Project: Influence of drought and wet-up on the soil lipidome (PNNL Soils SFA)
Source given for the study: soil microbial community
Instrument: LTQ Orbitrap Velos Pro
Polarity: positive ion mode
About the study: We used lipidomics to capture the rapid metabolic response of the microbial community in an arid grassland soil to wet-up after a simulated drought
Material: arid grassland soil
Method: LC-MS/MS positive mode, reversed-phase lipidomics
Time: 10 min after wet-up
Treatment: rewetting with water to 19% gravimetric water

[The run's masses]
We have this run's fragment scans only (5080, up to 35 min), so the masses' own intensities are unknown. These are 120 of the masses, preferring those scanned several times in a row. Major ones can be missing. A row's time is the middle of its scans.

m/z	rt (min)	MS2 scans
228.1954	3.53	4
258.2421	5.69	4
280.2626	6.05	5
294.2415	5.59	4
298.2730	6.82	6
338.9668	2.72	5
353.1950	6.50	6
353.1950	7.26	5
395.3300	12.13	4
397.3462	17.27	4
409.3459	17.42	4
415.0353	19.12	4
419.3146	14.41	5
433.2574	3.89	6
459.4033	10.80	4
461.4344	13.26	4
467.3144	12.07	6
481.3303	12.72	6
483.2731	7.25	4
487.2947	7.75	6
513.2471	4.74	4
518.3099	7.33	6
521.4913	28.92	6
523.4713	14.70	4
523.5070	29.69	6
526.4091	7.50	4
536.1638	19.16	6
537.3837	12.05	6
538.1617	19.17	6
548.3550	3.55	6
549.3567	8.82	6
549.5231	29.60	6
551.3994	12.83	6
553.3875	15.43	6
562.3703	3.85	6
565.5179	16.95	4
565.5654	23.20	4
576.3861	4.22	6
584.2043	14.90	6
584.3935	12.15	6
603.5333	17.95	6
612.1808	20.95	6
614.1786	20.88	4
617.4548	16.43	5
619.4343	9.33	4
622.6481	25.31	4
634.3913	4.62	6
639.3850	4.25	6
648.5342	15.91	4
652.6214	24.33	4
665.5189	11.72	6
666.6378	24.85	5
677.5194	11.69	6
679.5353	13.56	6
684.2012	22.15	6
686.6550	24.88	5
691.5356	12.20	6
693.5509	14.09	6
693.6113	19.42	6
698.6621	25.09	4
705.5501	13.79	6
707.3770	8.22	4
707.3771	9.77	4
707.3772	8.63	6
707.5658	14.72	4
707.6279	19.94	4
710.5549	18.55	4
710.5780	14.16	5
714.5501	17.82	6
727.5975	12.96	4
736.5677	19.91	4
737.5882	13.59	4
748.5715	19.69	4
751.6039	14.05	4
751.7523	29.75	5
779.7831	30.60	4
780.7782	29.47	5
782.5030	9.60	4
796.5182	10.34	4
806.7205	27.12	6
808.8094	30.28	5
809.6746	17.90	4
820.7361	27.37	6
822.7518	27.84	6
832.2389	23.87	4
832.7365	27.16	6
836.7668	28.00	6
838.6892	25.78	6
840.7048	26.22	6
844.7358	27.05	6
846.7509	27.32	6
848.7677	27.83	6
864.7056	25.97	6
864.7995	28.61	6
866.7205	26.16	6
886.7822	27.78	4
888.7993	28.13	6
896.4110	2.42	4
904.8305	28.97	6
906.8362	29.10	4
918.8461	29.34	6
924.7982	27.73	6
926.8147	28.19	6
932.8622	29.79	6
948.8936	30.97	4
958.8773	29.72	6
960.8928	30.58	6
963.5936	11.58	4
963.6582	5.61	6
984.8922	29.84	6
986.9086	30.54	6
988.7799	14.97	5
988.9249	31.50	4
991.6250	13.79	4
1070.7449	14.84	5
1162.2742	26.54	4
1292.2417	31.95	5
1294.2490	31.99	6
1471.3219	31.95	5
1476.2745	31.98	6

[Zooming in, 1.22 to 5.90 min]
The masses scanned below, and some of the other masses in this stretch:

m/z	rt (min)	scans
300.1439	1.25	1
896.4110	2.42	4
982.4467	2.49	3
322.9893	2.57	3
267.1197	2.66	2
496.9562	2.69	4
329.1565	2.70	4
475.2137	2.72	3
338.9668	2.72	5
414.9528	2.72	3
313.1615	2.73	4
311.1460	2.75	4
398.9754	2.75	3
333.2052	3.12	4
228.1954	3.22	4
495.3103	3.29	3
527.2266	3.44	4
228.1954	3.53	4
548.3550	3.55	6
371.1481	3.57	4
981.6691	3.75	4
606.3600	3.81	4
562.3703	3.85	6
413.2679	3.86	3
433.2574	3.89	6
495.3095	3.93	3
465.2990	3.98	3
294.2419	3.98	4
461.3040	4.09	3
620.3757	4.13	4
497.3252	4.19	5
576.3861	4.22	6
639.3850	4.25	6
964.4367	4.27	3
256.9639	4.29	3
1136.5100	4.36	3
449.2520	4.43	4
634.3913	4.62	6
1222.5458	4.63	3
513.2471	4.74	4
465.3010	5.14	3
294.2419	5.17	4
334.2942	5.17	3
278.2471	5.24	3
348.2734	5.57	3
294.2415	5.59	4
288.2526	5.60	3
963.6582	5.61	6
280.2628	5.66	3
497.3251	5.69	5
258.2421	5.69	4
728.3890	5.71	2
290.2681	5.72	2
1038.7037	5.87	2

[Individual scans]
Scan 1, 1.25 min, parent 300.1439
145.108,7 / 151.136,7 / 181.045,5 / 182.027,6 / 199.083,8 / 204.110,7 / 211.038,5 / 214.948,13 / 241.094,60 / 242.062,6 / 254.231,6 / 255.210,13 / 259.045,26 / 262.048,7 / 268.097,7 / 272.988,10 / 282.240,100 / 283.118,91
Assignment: Neutral losses: NH3 to 283.118. By mass alone: 145.108 C5H13N4O+.

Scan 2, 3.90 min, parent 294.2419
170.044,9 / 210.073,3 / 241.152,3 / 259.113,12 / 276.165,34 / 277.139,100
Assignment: Composition C18H32NO2+; not identified further. This scan alone may not settle the call. Much of the strong signal is not assigned to this ion.

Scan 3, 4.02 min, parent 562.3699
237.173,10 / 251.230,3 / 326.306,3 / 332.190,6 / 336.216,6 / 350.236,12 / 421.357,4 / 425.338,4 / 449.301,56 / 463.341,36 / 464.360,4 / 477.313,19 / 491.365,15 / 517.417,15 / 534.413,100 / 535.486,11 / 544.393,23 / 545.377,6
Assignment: Best ion formula, uncertain: C28H48N7O5+. This scan alone may not settle the call. Much of the strong signal is not assigned to this ion.

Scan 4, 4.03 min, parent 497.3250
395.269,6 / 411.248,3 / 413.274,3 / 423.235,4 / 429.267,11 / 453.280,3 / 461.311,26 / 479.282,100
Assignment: Composition C31H45O5+; not identified further. This scan alone may not settle the call. Much of the strong signal is not assigned to this ion.

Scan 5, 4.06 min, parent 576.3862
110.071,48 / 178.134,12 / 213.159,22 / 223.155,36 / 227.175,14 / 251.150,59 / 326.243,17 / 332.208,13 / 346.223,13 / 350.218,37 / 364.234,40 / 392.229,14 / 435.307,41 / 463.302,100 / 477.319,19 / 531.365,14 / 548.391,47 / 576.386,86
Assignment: C29H50N7O5+; most likely C29H49N7O5 as [M+H]+. No structure assigned.
Peak formulas, by exact mass: 576.386 precursor | 548.391 C28H50N7O4+ loss of CO | 531.365 C28H47N6O4+ loss of CH3NO | 463.302 C23H39N6O4+ | 435.307 C22H39N6O3+ | 392.229 C19H30N5O4+ | 364.234 C18H30N5O3+ | 350.218 C17H28N5O3+ | 346.223 C18H28N5O2+ | 332.208 C17H26N5O2+ | 326.243 C17H32N3O3+ | 251.150 C12H19N4O2+ | 227.175 C12H23N2O2+ | 223.155 C11H19N4O+ | 213.159 C11H21N2O2+ | 178.134 C10H16N3+ | 110.071 C5H8N3+

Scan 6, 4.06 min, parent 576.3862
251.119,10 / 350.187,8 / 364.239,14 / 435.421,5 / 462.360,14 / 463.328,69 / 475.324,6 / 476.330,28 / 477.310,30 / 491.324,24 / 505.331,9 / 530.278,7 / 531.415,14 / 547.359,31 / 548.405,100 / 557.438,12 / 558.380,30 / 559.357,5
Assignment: Best ion formula, uncertain: C29H50N7O5+. This scan alone may not settle the call.

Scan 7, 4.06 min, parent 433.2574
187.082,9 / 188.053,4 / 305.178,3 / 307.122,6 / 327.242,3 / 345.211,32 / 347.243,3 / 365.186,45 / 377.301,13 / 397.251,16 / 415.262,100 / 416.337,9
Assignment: Best ion formula, uncertain: C25H37O6+. This scan alone may not settle the call. Much of the strong signal is not assigned to this ion.

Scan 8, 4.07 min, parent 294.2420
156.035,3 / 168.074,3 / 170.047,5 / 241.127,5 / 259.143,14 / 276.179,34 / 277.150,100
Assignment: Composition C18H32NO2+; not identified further. This scan alone may not settle the call. Much of the strong signal is not assigned to this ion.

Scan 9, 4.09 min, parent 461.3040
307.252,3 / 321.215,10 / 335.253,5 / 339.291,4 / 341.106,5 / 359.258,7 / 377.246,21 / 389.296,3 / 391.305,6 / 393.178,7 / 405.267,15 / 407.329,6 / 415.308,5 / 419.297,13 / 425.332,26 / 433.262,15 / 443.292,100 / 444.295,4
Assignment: Best ion formula, uncertain: C31H41O3+. May be an in-source fragment.
Peak formulas, by exact mass: 443.292 C31H39O2+ loss of H2O | 377.246 C26H33O2+ loss of C5H8O | 359.258 C23H35O3+

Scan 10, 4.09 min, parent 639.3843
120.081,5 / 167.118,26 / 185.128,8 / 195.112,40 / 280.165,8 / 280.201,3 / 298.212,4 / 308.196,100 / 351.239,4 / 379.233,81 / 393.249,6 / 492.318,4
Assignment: Best ion formula, uncertain: C34H51N6O6+.
Peak formulas, by exact mass: 393.249 C20H33N4O4+ | 379.233 C19H31N4O4+ | 351.239 C18H31N4O3+ | 308.196 C16H26N3O3+ | 298.212 C15H28N3O3+ | 280.165 C14H22N3O3+ | 195.112 C10H15N2O2+ | 185.128 C9H17N2O2+ | 167.118 C9H15N2O+ | 120.081 C8H10N+

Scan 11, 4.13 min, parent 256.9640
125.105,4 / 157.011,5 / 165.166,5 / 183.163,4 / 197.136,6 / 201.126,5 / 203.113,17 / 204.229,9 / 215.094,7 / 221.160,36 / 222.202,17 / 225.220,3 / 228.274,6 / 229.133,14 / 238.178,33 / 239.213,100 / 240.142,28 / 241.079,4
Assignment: Reads as inorganic or metal-containing ion. This scan alone may not settle the call.

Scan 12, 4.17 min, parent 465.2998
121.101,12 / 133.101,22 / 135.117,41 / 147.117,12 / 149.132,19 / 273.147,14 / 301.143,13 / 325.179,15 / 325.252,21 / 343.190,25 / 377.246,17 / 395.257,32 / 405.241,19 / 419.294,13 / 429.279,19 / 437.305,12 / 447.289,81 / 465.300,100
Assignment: Ranked ion formulas (unconfirmed): C30H41O4+, score 0.81. Under C30H41O4+: fragment formulas: 447.289 C30H39O3+, 437.305 C29H41O3+, 429.279 C30H37O2+, 419.294 C29H39O2+, 405.241 C27H33O3+, 395.257 C26H35O3+, 377.246 C26H33O2+, 343.190 C21H27O4+, 325.252 C23H33O+, 325.179 C21H25O3+, 301.143 C18H21O4+, 273.147 C17H21O3+, 149.132 C11H17+, 147.117 C11H15+, 135.117 C10H15+, 133.101 C10H13+, 121.101 C9H13+. Neutral losses: H2O to 447.289, CO to 437.305, 2 H2O to 429.279, CH2O2 to 419.294.

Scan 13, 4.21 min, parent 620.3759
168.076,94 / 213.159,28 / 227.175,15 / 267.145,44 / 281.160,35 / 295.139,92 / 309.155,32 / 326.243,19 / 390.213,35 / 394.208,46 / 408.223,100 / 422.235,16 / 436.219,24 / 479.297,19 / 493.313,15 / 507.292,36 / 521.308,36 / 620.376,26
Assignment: By mass alone: 168.076 C7H10N3O2+.

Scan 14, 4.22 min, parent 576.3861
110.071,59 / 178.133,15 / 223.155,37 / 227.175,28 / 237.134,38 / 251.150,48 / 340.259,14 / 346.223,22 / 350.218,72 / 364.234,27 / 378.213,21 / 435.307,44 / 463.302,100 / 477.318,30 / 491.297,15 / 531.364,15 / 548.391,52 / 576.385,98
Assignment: C29H50N7O5+; most likely C29H49N7O5 as [M+H]+. No structure assigned.
Peak formulas, by exact mass: 576.385 precursor | 548.391 C28H50N7O4+ loss of CO | 531.364 C28H47N6O4+ loss of CH3NO | 491.297 C24H39N6O5+ loss of C5H11N | 477.318 C24H41N6O4+ loss of C5H9NO | 463.302 C23H39N6O4+ | 435.307 C22H39N6O3+ | 378.213 C18H28N5O4+ | 364.234 C18H30N5O3+ | 350.218 C17H28N5O3+ | 346.223 C18H28N5O2+ | 340.259 C18H34N3O3+ | 251.150 C12H19N4O2+ | 237.134 C11H17N4O2+ | 227.175 C12H23N2O2+ | 223.155 C11H19N4O+ | 178.133 C10H16N3+ | 110.071 C5H8N3+

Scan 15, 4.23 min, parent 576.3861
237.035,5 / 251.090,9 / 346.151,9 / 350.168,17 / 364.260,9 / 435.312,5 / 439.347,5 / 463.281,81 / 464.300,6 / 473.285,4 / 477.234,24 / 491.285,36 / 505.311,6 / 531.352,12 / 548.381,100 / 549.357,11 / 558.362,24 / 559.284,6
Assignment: Best ion formula, uncertain: C29H50N7O5+. This scan alone may not settle the call.

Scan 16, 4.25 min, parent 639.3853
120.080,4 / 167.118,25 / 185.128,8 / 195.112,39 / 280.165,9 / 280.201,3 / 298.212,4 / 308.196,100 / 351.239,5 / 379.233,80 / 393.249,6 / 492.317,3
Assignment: Best ion formula, uncertain: C34H51N6O6+. Class: Carboxylic acids and derivatives.
Peak formulas, by exact mass: 393.249 C20H33N4O4+ | 379.233 C19H31N4O4+ | 351.239 C18H31N4O3+ | 308.196 C16H26N3O3+ | 280.165 C14H22N3O3+ | 195.112 C10H15N2O2+ | 185.128 C9H17N2O2+ | 167.118 C9H15N2O+ | 120.080 C8H10N+

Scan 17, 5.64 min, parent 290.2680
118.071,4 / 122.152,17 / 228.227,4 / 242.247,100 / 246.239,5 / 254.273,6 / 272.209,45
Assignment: C16H36NO3+; most likely C16H35NO3 as [M+H]+. No structure assigned.
Peak formulas, by exact mass: 242.247 C15H32NO+ loss of CH4O2

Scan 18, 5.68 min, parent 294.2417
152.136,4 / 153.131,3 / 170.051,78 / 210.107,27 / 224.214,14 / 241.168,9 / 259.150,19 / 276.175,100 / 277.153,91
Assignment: Composition C18H32NO2+; not identified further. This scan alone may not settle the call. Much of the strong signal is not assigned to this ion.

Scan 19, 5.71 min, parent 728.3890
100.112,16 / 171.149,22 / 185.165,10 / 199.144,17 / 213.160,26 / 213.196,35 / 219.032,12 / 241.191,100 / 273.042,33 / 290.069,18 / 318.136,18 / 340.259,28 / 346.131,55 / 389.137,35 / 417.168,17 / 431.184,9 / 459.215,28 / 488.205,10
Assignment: By mass alone: 171.149 C9H19N2O+, 100.112 C6H14N+.

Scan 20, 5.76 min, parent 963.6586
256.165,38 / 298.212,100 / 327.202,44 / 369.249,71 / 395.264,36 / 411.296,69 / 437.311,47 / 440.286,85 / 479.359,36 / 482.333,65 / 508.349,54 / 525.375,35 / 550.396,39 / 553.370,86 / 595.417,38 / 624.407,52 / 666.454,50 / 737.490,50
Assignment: Best ion formula, uncertain: C48H87N10O10+. Another ion of the same compound would help confirm this.
Peak formulas, by exact mass: 298.212 C15H28N3O3+ | 256.165 C12H22N3O3+

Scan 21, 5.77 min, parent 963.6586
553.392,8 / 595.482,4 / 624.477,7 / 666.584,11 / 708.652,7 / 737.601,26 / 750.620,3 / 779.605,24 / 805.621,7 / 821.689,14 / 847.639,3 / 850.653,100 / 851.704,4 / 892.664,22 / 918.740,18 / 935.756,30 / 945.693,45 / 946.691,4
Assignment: Best ion formula, uncertain: C48H87N10O10+. Another ion of the same compound would help confirm this.
Peak formulas, by exact mass: 850.653 C47H82N10O4+• | 708.652 C45H82N5O+ | 666.584 C33H76N7O6+

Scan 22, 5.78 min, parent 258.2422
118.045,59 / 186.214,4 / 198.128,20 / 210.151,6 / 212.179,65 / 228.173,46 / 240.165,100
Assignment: Best ion formula, uncertain: C15H32NO2+. Much of the strong signal is not assigned to this ion.

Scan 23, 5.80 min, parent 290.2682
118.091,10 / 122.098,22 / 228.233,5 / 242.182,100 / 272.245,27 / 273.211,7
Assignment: Best ion formula, uncertain: C16H36NO3+. This scan alone may not settle the call. Much of the strong signal is not assigned to this ion.

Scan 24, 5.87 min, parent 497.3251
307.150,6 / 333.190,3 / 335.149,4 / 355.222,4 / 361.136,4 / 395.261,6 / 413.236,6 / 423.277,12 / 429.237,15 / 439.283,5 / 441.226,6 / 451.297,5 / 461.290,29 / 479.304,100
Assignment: Composition C31H45O5+; not identified further. This scan alone may not settle the call. Much of the strong signal is not assigned to this ion.

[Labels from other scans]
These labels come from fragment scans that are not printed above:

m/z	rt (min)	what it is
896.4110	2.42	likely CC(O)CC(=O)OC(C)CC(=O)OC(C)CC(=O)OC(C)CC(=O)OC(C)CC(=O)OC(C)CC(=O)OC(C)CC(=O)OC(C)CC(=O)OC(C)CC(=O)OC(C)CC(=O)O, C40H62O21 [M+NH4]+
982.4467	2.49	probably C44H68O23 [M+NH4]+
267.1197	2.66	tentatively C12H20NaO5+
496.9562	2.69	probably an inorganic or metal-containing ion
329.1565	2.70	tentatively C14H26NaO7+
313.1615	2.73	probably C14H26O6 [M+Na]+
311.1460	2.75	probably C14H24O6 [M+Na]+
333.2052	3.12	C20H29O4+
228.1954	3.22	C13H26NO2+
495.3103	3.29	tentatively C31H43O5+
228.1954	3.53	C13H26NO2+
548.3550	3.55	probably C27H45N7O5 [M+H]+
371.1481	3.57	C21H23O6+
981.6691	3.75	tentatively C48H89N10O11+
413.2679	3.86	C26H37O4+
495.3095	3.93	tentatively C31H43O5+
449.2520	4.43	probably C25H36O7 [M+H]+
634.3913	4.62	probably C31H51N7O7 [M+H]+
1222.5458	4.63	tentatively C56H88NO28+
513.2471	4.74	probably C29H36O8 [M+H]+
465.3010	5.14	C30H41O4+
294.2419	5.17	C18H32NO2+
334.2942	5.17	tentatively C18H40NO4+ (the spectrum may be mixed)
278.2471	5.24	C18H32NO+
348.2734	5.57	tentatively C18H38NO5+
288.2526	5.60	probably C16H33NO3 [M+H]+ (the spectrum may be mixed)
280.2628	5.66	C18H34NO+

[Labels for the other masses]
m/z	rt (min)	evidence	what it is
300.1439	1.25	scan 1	not assigned
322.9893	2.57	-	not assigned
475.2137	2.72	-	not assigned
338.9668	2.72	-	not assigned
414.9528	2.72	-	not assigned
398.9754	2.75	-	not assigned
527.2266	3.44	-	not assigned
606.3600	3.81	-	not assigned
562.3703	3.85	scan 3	tentatively C28H48N7O5+ (the spectrum may be mixed)
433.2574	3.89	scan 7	tentatively C25H37O6+ (the spectrum may be mixed)
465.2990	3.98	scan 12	not assigned
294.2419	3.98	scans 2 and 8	probably C18H32NO2+ (the spectrum may be mixed)
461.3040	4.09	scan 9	tentatively C31H41O3+
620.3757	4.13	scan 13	not assigned
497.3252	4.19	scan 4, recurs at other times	probably C31H45O5+ (the spectrum may be mixed) (perhaps background, or a peak's tail)
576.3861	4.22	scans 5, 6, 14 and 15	probably C29H49N7O5 [M+H]+
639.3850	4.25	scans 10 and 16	tentatively C34H51N6O6+
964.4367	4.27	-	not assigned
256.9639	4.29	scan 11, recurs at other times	probably an inorganic or metal-containing ion (perhaps background, or a peak's tail)
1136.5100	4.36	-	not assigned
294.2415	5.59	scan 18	probably C18H32NO2+ (the spectrum may be mixed)
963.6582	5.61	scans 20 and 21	tentatively C48H87N10O10+
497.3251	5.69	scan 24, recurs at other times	probably C31H45O5+ (the spectrum may be mixed) (perhaps background, or a peak's tail)
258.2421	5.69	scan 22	tentatively C15H32NO2+ (the spectrum may be mixed)
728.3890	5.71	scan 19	not assigned
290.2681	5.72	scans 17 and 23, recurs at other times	probably C16H35NO3 [M+H]+ (perhaps background, or a peak's tail)
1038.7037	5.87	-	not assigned